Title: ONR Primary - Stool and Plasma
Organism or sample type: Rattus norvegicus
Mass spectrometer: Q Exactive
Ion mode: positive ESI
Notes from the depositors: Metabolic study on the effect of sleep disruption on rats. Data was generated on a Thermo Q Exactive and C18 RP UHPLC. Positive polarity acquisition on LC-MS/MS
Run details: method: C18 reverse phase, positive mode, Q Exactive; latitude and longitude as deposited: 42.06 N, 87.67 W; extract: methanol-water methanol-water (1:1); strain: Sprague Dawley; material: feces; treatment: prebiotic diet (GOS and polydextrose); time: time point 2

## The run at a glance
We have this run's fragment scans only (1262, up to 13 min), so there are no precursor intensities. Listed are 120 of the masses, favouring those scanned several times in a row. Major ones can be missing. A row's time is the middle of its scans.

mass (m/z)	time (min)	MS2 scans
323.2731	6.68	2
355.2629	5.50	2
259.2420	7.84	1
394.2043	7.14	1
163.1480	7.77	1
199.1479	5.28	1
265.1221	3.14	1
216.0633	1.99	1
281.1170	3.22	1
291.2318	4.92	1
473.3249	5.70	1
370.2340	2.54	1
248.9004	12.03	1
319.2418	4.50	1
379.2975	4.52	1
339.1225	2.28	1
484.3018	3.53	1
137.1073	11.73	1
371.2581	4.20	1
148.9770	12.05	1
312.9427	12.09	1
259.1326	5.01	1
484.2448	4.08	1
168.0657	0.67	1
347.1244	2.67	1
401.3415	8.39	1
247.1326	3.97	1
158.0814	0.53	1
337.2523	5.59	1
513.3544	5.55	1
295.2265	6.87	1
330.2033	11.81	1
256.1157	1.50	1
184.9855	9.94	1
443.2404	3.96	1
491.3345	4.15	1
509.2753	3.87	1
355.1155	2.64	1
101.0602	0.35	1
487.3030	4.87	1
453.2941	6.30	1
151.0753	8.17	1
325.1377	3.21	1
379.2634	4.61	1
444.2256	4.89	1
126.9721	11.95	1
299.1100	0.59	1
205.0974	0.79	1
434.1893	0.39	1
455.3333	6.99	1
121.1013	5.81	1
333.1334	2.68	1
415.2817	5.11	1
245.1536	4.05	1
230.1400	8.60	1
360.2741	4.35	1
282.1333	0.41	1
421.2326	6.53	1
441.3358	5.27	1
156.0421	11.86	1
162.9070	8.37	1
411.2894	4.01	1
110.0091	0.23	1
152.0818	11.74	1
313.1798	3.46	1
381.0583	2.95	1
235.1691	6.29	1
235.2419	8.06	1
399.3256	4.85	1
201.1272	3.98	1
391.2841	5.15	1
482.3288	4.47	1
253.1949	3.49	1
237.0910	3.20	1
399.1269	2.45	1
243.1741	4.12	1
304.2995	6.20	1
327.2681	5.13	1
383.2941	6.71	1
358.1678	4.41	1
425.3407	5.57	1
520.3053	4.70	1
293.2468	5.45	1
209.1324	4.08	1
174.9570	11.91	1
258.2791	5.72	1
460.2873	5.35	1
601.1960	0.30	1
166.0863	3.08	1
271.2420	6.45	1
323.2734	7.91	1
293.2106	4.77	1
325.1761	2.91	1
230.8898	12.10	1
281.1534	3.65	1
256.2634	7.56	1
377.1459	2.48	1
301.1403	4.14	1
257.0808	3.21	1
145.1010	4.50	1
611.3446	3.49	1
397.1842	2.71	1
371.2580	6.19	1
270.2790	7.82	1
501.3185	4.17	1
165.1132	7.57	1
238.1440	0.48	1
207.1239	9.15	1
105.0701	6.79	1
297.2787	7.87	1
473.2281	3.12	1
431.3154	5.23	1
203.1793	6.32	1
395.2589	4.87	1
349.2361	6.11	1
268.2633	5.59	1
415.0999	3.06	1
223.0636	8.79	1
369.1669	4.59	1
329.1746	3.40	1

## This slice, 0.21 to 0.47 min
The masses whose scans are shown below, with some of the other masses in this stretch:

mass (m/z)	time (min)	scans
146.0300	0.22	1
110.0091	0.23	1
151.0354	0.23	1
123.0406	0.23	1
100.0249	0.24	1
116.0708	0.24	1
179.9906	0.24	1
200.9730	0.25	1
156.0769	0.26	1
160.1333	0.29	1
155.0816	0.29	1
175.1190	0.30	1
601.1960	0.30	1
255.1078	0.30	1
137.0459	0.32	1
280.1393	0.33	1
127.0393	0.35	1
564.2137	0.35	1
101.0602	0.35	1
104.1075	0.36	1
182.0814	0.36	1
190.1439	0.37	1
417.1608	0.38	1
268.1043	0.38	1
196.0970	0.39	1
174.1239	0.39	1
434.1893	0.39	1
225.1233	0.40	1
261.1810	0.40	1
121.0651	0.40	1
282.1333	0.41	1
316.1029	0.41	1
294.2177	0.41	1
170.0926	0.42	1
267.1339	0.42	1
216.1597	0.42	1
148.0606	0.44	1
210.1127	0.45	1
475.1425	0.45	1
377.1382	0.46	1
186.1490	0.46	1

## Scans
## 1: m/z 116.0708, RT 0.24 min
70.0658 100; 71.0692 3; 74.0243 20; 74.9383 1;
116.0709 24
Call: Ion formula C5H10NO2+; adduct and structure open. Estimated probability 1.00. Class: Carboxylic acids and derivatives. Possibly formed in the source.
Fragment ions:
70.0658 C4H8N+ loss of CH2O2
74.0243 C2H4NO2+ loss of C3H6
116.0709 C5H10NO2+ precursor

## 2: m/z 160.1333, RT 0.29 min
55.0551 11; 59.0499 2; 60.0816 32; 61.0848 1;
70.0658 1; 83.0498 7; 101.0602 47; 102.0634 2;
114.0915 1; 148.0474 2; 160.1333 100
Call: Ion formula C8H18NO2+; adduct and structure open. Estimated probability 1.00.
Fragment ions:
55.0551 C4H7+
60.0816 C3H10N+
83.0498 C5H7O+
101.0602 C5H9O2+ loss of C3H9N
160.1333 C8H18NO2+ precursor

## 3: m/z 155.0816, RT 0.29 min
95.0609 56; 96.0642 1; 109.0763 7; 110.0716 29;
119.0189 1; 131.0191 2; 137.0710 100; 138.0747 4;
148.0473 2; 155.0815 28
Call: C7H11N2O2+; most likely C7H10N2O2 as [M+H]+. No structure assigned. Estimated probability 0.99.
Fragment ions:
95.0609 C5H7N2+ loss of C2H4O2
109.0763 C6H9N2+ loss of CH2O2
137.0710 C7H9N2O+ loss of H2O
155.0815 C7H11N2O2+ precursor
Structure candidates for C7H10N2O2 [M+H]+, most likely first:
3-(1-methylimidazol-4-yl)propanoic acid, Cn1cnc(CCC(=O)O)c1: 10%
something else: 90%

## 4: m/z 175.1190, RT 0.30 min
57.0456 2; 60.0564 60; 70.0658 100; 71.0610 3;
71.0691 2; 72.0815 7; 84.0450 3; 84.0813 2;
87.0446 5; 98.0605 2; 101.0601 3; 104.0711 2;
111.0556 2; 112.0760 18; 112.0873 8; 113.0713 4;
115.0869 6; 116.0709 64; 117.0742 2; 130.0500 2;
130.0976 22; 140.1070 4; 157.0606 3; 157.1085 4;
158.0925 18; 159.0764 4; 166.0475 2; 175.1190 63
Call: [M+H]+, C6H14N4O2, N=C(N)NCCCC(N)C(=O)O, Arginine [level 2]. Class: Organic acids and derivatives > Carboxylic acids and derivatives.
Fragment ions:
70.0658 C4H8N+
72.0815 C4H10N+
98.0605 C5H8NO+ loss of CH7N3O
112.0873 C5H10N3+ loss of CH5NO2
113.0713 C5H9N2O+ loss of CH6N2O
115.0869 C5H11N2O+ loss of CH4N2O
116.0709 C5H10NO2+ (piece *CCCC(N)C(=O)O)
130.0976 C5H12N3O+ loss of CH3NO
157.1085 C6H13N4O+ loss of H2O
158.0925 C6H12N3O2+ loss of NH3
175.1190 C6H15N4O2+ precursor

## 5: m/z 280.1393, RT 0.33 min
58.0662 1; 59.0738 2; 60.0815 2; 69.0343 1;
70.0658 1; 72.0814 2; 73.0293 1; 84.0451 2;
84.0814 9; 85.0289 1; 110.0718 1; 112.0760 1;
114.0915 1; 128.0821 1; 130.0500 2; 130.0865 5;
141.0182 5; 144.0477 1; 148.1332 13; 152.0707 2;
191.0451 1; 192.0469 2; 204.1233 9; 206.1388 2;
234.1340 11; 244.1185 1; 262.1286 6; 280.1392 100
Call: Ion formula probably C11H22NO7+. Estimated probability 0.54.
Fragment ions:
58.0662 C3H8N+
60.0815 C3H10N+
69.0343 C4H5O+
70.0658 C4H8N+
72.0814 C4H10N+
73.0293 C3H5O2+
84.0451 C4H6NO+
84.0814 C5H10N+
85.0289 C4H5O2+
112.0760 C6H10NO+
114.0915 C6H12NO+
130.0500 C5H8NO3+
130.0865 C6H12NO2+
141.0182 C6H5O4+
148.1332 C7H18NO2+
152.0707 C8H10NO2+
204.1233 C9H18NO4+ loss of C2H4O3
206.1388 C9H20NO4+ loss of C2H2O3
234.1340 C10H20NO5+ loss of CH2O2
244.1185 C11H18NO5+ loss of 2 H2O
262.1286 C11H20NO6+ loss of H2O
280.1392 C11H22NO7+ precursor

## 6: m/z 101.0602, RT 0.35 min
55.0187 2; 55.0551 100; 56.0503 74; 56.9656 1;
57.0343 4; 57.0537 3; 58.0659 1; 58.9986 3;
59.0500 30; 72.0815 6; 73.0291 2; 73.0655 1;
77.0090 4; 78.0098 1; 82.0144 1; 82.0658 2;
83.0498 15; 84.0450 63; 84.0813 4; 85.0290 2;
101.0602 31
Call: C5H9O2+; most likely C5H8O2 as [M+H]+. No structure assigned. Estimated probability 0.97.
Fragment ions:
55.0551 C4H7+ loss of CH2O2
59.0500 C3H7O+ loss of C2H2O
83.0498 C5H7O+ loss of H2O
101.0602 C5H9O2+ precursor
Structure candidates for C5H8O2 [M+H]+, most likely first:
5-valerolactone, O=C1CCCCO1: 24%
4-pentenoic acid, C=CCCC(=O)O: 5%
Gamma-Valerolactone, CC1CCC(=O)O1: 5%
Glutaraldehyde, O=CCCCC=O: 3%
something else: 63%

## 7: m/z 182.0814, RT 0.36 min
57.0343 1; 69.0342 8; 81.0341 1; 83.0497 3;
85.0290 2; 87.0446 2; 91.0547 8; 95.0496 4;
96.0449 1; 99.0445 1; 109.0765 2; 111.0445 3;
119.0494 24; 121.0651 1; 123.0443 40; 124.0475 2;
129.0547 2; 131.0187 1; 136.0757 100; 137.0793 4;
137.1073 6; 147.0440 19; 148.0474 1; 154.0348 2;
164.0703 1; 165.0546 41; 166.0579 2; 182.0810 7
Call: [M+H]+ of Tyrosine (C9H11NO3); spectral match. NC(Cc1ccc(O)cc1)C(=O)O. (Organic acids and derivatives > Carboxylic acids and derivatives).
Fragment ions:
91.0547 C7H7+ loss of C2H5NO3
95.0496 C6H7O+ loss of C3H5NO2
119.0494 C8H7O+ loss of CH5NO2
121.0651 C8H9O+ loss of CH3NO2
123.0443 C7H7O2+ loss of C2H5NO
136.0757 C8H10NO+ loss of CH2O2
147.0440 C9H7O2+ loss of H2O + NH3
165.0546 C9H9O3+ loss of NH3
182.0810 C9H12NO3+ precursor

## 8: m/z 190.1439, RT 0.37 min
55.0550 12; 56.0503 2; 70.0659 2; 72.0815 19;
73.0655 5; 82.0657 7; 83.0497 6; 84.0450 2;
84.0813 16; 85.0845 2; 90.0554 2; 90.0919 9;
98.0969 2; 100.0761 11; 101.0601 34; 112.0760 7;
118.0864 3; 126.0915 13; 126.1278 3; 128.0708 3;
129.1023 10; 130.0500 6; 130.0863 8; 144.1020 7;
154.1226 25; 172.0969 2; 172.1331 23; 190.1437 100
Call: C9H20NO3+; most likely C9H19NO3 as [M+H]+. No structure assigned. Estimated probability 0.99.
Fragment ions:
55.0550 C4H7+
56.0503 C3H6N+
70.0659 C4H8N+
72.0815 C4H10N+
73.0655 C4H9O+
82.0657 C5H8N+
83.0497 C5H7O+
84.0450 C4H6NO+
84.0813 C5H10N+
90.0554 C3H8NO2+
90.0919 C4H12NO+
98.0969 C6H12N+ loss of C3H8O3
100.0761 C5H10NO+ loss of C4H10O2
101.0601 C5H9O2+ loss of C4H11NO
112.0760 C6H10NO+
118.0864 C5H12NO2+ loss of C4H8O
126.0915 C7H12NO+
126.1278 C8H16N+ loss of CH2O2 + H2O
128.0708 C6H10NO2+
130.0863 C6H12NO2+ loss of C3H8O
144.1020 C7H14NO2+ loss of C2H6O
154.1226 C9H16NO+ loss of 2 H2O
172.1331 C9H18NO2+ loss of H2O
190.1437 C9H20NO3+ precursor
Structure candidates for C9H19NO3 [M+H]+, most likely first:
CC(O)C(C)NCCCCC(=O)O (in silico): 8%
5-(4-hydroxybutylamino)pentanoic acid, O=C(O)CCCCNCCCCO: 7%
something else: 85%

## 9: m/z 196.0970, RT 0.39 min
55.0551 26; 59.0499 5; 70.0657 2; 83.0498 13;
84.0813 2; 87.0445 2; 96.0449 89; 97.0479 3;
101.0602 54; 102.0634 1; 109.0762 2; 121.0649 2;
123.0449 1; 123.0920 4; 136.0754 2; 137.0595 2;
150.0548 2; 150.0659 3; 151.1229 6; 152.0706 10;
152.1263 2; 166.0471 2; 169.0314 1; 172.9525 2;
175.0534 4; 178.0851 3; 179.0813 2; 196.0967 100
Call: Ion formula C10H14NO3+; adduct and structure open. Estimated probability 0.99.
Fragment ions:
55.0551 C4H7+
59.0499 C3H7O+
83.0498 C5H7O+
96.0449 C5H6NO+
101.0602 C5H9O2+ loss of C5H5NO
152.0706 C8H10NO2+ loss of C2H4O
196.0967 C10H14NO3+ precursor
Structure candidates for C10H13NO3 [M+H]+, most likely first:
5-(4-oxo-1-pyridinyl)pentanoic acid, O=C(O)CCCCn1ccc(=O)cc1: 14%
O=C([O-])CCCC[n+]1cccc(O)c1 (in silico): 3%
something else: 83%

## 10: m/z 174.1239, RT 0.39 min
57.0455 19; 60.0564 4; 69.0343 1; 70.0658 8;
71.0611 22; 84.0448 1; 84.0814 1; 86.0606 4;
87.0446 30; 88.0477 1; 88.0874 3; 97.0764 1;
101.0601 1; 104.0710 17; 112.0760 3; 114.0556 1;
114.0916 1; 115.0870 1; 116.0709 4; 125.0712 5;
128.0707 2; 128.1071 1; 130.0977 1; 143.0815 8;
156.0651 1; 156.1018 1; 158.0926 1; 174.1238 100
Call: C7H16N3O2+; most likely C7H15N3O2 as [M+H]+. No structure assigned. Estimated probability 0.93. Class: Carboxylic acids and derivatives.
Fragment ions:
57.0455 C2H5N2+
70.0658 C4H8N+
71.0611 C3H7N2+
86.0606 C4H8NO+ loss of C3H8N2O
87.0446 C4H7O2+ loss of C3H9N3
88.0874 C3H10N3+ loss of C4H6O2
104.0710 C4H10NO2+ loss of C3H6N2
112.0760 C6H10NO+ loss of CH6N2O
116.0709 C5H10NO2+ loss of C2H6N2
125.0712 C6H9N2O+
128.0707 C6H10NO2+ loss of CH6N2
130.0977 C5H12N3O+ loss of C2H4O
143.0815 C6H11N2O2+ loss of CH5N
158.0926 C6H12N3O2+ loss of CH4
174.1238 C7H16N3O2+ precursor
Structure candidates for C7H15N3O2 [M+H]+, most likely first:
CN=C(NC)NCCCC(=O)O (in silico): 21%
something else: 79%

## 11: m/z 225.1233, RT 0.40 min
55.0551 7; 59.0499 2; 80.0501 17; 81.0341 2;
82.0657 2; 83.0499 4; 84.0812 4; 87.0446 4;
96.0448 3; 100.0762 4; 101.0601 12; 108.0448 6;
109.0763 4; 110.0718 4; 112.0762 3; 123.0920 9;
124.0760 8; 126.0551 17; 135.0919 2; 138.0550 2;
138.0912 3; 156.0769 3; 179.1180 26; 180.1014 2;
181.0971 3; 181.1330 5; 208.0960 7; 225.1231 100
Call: C11H17N2O3+; most likely C11H16N2O3 as [M+H]+. No structure assigned. Estimated probability 0.71.
Fragment ions:
55.0551 C4H7+
59.0499 C3H7O+
80.0501 C5H6N+
81.0341 C5H5O+
82.0657 C5H8N+
83.0499 C5H7O+
84.0812 C5H10N+
87.0446 C4H7O2+
96.0448 C5H6NO+
100.0762 C5H10NO+
101.0601 C5H9O2+
108.0448 C6H6NO+
109.0763 C6H9N2+
112.0762 C6H10NO+
123.0920 C7H11N2+
124.0760 C7H10NO+
126.0551 C6H8NO2+ loss of C5H9NO
135.0919 C8H11N2+ loss of C3H6O3
138.0550 C7H8NO2+ loss of C4H9NO
138.0912 C8H12NO+ loss of C3H5NO2
179.1180 C10H15N2O+ loss of CH2O2
180.1014 C10H14NO2+ loss of CH3NO
181.0971 C9H13N2O2+ loss of C2H4O
181.1330 C10H17N2O+ loss of CO2
225.1231 C11H17N2O3+ precursor

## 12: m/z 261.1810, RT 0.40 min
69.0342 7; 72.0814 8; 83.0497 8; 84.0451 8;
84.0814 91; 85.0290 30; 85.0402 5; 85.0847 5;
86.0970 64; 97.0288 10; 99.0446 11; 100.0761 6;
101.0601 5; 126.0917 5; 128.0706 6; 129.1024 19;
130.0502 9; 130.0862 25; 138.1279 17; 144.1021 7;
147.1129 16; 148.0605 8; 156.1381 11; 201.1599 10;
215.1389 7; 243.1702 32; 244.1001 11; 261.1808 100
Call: C12H25N2O4+; most likely C12H24N2O4 as [M+H]+. No structure assigned. Estimated probability 0.94. Class: Carboxylic acids and derivatives.
Fragment ions:
69.0342 C4H5O+
72.0814 C4H10N+
83.0497 C5H7O+
84.0451 C4H6NO+
84.0814 C5H10N+
85.0290 C4H5O2+
85.0402 C3H5N2O+
86.0970 C5H12N+
97.0288 C5H5O2+
99.0446 C5H7O2+
100.0761 C5H10NO+
101.0601 C5H9O2+
126.0917 C7H12NO+
128.0706 C6H10NO2+
129.1024 C6H13N2O+
130.0502 C5H8NO3+
130.0862 C6H12NO2+
138.1279 C9H16N+
144.1021 C7H14NO2+
147.1129 C6H15N2O2+
148.0605 C5H10NO4+
156.1381 C9H18NO+
201.1599 C10H21N2O2+ loss of C2H4O2
215.1389 C10H19N2O3+ loss of C2H6O
243.1702 C12H23N2O3+ loss of H2O
261.1808 C12H25N2O4+ precursor
Structure candidates for C12H24N2O4 [M+H]+, most likely first:
CCC(O)CNCCCCC(NC(C)=O)C(=O)O (in silico): 5%
CC(=O)NC(CCCCNC(C)C(C)O)C(=O)O (in silico): 3%
CCCC(O)CC(=O)NC(CCCCN)C(=O)O (in silico): 3%
something else: 89%

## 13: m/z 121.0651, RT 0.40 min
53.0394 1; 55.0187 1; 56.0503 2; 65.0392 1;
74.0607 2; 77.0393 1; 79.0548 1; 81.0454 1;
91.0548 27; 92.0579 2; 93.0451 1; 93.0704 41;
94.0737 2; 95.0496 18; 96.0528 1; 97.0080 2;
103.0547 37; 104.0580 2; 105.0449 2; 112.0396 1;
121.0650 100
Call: Ion formula C8H9O+; adduct and structure open. Estimated probability 1.00.
Fragment ions:
91.0548 C7H7+ loss of CH2O
93.0704 C7H9+ loss of CO
95.0496 C6H7O+ loss of C2H2
103.0547 C8H7+ loss of H2O
121.0650 C8H9O+ precursor

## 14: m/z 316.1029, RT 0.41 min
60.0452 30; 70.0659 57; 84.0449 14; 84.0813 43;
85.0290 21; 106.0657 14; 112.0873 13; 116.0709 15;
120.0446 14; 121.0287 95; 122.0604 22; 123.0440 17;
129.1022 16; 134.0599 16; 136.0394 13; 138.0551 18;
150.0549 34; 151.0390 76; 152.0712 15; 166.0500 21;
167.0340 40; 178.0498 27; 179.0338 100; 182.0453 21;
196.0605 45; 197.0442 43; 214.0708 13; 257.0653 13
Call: Ion formula probably C13H18NO8+. Estimated probability 0.76.
Fragment ions:
60.0452 C2H6NO+
70.0659 C4H8N+
84.0449 C4H6NO+
84.0813 C5H10N+
85.0290 C4H5O2+
106.0657 C7H8N+
116.0709 C5H10NO2+
120.0446 C7H6NO+
121.0287 C7H5O2+
122.0604 C7H8NO+
123.0440 C7H7O2+
134.0599 C8H8NO+
136.0394 C7H6NO2+
138.0551 C7H8NO2+
150.0549 C8H8NO2+
151.0390 C8H7O3+
152.0712 C8H10NO2+
166.0500 C8H8NO3+
167.0340 C8H7O4+
178.0498 C9H8NO3+
179.0338 C9H7O4+
182.0453 C8H8NO4+
196.0605 C9H10NO4+
197.0442 C9H9O5+
214.0708 C9H12NO5+
257.0653 C11H13O7+ loss of C2H5NO
Structure candidates for C13H19NO9 [M+H-H2O]+, most likely first:
5-N-Acetyl-9-O-acetyl-2-deoxy-2,3-didehydro-neuraminic acid, CC(=O)NC1C(O)C=C(C(=O)O)OC1C(O)C(O)COC(C)=O: 12%
something else: 88%

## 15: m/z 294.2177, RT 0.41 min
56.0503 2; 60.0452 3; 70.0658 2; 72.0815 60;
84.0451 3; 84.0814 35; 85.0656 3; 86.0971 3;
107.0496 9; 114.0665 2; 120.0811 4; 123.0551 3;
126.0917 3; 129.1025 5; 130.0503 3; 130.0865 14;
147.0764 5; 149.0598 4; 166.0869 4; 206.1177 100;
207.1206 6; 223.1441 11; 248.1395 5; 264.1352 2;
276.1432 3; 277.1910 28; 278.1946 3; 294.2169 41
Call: Ion formula C16H28N3O2+; adduct and structure open. Estimated probability 1.00.
Fragment ions:
72.0815 C4H10N+
84.0814 C5H10N+
107.0496 C7H7O+
120.0811 C8H10N+
129.1025 C6H13N2O+
130.0865 C6H12NO2+
149.0598 C9H9O2+
206.1177 C12H16NO2+ loss of C4H12N2
223.1441 C12H19N2O2+ loss of C4H9N
277.1910 C16H25N2O2+ loss of NH3
294.2169 C16H28N3O2+ precursor

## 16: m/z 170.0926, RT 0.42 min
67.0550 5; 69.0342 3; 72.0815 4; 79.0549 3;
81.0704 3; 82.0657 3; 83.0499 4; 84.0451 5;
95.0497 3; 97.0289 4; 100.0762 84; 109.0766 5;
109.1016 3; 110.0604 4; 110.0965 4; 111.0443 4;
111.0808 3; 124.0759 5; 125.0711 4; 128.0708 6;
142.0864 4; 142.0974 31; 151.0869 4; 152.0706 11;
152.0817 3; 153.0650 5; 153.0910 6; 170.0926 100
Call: C7H12N3O2+; most likely C7H11N3O2 as [M+H]+. No structure assigned. Estimated probability 0.93.
Fragment ions:
67.0550 C5H7+
69.0342 C4H5O+
72.0815 C4H10N+ loss of C3H2N2O2
83.0499 C5H7O+ loss of C2H5N3O
84.0451 C4H6NO+ loss of C3H6N2O
97.0289 C5H5O2+ loss of C2H7N3
100.0762 C5H10NO+ loss of C2H2N2O
109.0766 C6H9N2+ loss of CH3NO2
110.0604 C6H8NO+ loss of CH4N2O
111.0443 C6H7O2+ loss of CH5N3
125.0711 C6H9N2O+ loss of CH3NO
128.0708 C6H10NO2+ loss of CH2N2
142.0974 C6H12N3O+ loss of CO
170.0926 C7H12N3O2+ precursor
Structure candidates for C7H11N3O2 [M+H]+, most likely first:
5-ethyl-2-imino-5-methyl-1,3-diazinane-4,6-dione, CCC1(C)C(=O)NC(=N)NC1=O: 25%
something else: 75%

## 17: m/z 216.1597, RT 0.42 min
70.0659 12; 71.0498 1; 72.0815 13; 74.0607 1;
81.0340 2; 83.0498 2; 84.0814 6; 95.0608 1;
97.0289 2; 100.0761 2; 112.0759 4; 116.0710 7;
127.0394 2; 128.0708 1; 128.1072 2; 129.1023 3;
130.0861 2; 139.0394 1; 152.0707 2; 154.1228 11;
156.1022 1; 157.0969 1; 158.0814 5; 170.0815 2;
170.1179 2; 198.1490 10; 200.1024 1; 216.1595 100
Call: C11H22NO3+; most likely C11H21NO3 as [M+H]+. No structure assigned. Estimated probability 0.81. Class: Carboxylic acids and derivatives.
Fragment ions:
70.0659 C4H8N+
71.0498 C4H7O+
72.0815 C4H10N+
74.0607 C3H8NO+
81.0340 C5H5O+
83.0498 C5H7O+
84.0814 C5H10N+
97.0289 C5H5O2+
100.0761 C5H10NO+
112.0759 C6H10NO+
116.0710 C5H10NO2+
128.0708 C6H10NO2+ loss of C5H12O
128.1072 C7H14NO+ loss of C4H8O2
130.0861 C6H12NO2+ loss of C5H10O
154.1228 C9H16NO+ loss of C2H6O2
156.1022 C8H14NO2+ loss of C3H8O
158.0814 C7H12NO3+ loss of C4H10
170.1179 C9H16NO2+ loss of C2H6O
198.1490 C11H20NO2+ loss of H2O
216.1595 C11H22NO3+ precursor

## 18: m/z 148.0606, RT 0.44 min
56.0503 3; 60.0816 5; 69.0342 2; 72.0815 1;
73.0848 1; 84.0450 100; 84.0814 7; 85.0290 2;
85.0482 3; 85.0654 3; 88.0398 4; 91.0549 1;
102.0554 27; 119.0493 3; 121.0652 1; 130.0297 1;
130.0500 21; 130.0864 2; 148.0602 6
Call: C5H9NO4, seen as [M+H]+. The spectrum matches glutamic acid, NC(CCC(=O)O)C(=O)O (MSI level 2). (Carboxylic acids and derivatives).
Fragment ions:
56.0503 C3H6N+ loss of C2H4O4
84.0450 C4H6NO+ loss of CH2O2 + H2O
85.0290 C4H5O2+ loss of CH5NO2
102.0554 C4H8NO2+ loss of CH2O2
130.0500 C5H8NO3+ loss of H2O
148.0602 C5H10NO4+ precursor

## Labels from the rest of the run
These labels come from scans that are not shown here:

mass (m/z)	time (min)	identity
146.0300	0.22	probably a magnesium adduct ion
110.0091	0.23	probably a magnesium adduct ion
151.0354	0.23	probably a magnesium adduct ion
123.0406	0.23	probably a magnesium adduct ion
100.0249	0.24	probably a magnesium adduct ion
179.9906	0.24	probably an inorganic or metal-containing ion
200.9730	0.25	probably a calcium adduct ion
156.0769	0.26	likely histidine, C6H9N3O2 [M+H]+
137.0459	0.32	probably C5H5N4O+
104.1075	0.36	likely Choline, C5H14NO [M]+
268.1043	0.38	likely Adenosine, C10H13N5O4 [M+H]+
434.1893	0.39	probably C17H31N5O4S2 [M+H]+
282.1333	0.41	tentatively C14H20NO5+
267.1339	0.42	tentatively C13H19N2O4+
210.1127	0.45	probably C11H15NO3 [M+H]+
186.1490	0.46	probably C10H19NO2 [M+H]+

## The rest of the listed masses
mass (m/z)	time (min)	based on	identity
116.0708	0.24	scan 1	C5H10NO2+
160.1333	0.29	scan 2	C8H18NO2+
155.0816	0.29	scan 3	probably C7H10N2O2 [M+H]+
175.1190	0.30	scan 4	putatively Arginine, C6H14N4O2 [M+H]+
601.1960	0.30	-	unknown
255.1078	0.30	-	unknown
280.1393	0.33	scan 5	tentatively C11H22NO7+
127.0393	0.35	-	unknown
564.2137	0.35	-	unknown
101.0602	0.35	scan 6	probably C5H8O2 [M+H]+
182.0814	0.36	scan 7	putatively Tyrosine, C9H11NO3 [M+H]+
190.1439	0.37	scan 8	probably C9H19NO3 [M+H]+
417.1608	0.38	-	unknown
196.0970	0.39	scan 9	C10H14NO3+
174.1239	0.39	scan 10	probably C7H15N3O2 [M+H]+
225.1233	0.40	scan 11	probably C11H16N2O3 [M+H]+
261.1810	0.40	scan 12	probably C12H24N2O4 [M+H]+
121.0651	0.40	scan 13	C8H9O+
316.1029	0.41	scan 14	tentatively C13H18NO8+
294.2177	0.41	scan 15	C16H28N3O2+
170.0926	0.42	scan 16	probably C7H11N3O2 [M+H]+
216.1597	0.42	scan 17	probably C11H21NO3 [M+H]+
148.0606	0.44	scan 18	putatively glutamic acid, C5H9NO4 [M+H]+
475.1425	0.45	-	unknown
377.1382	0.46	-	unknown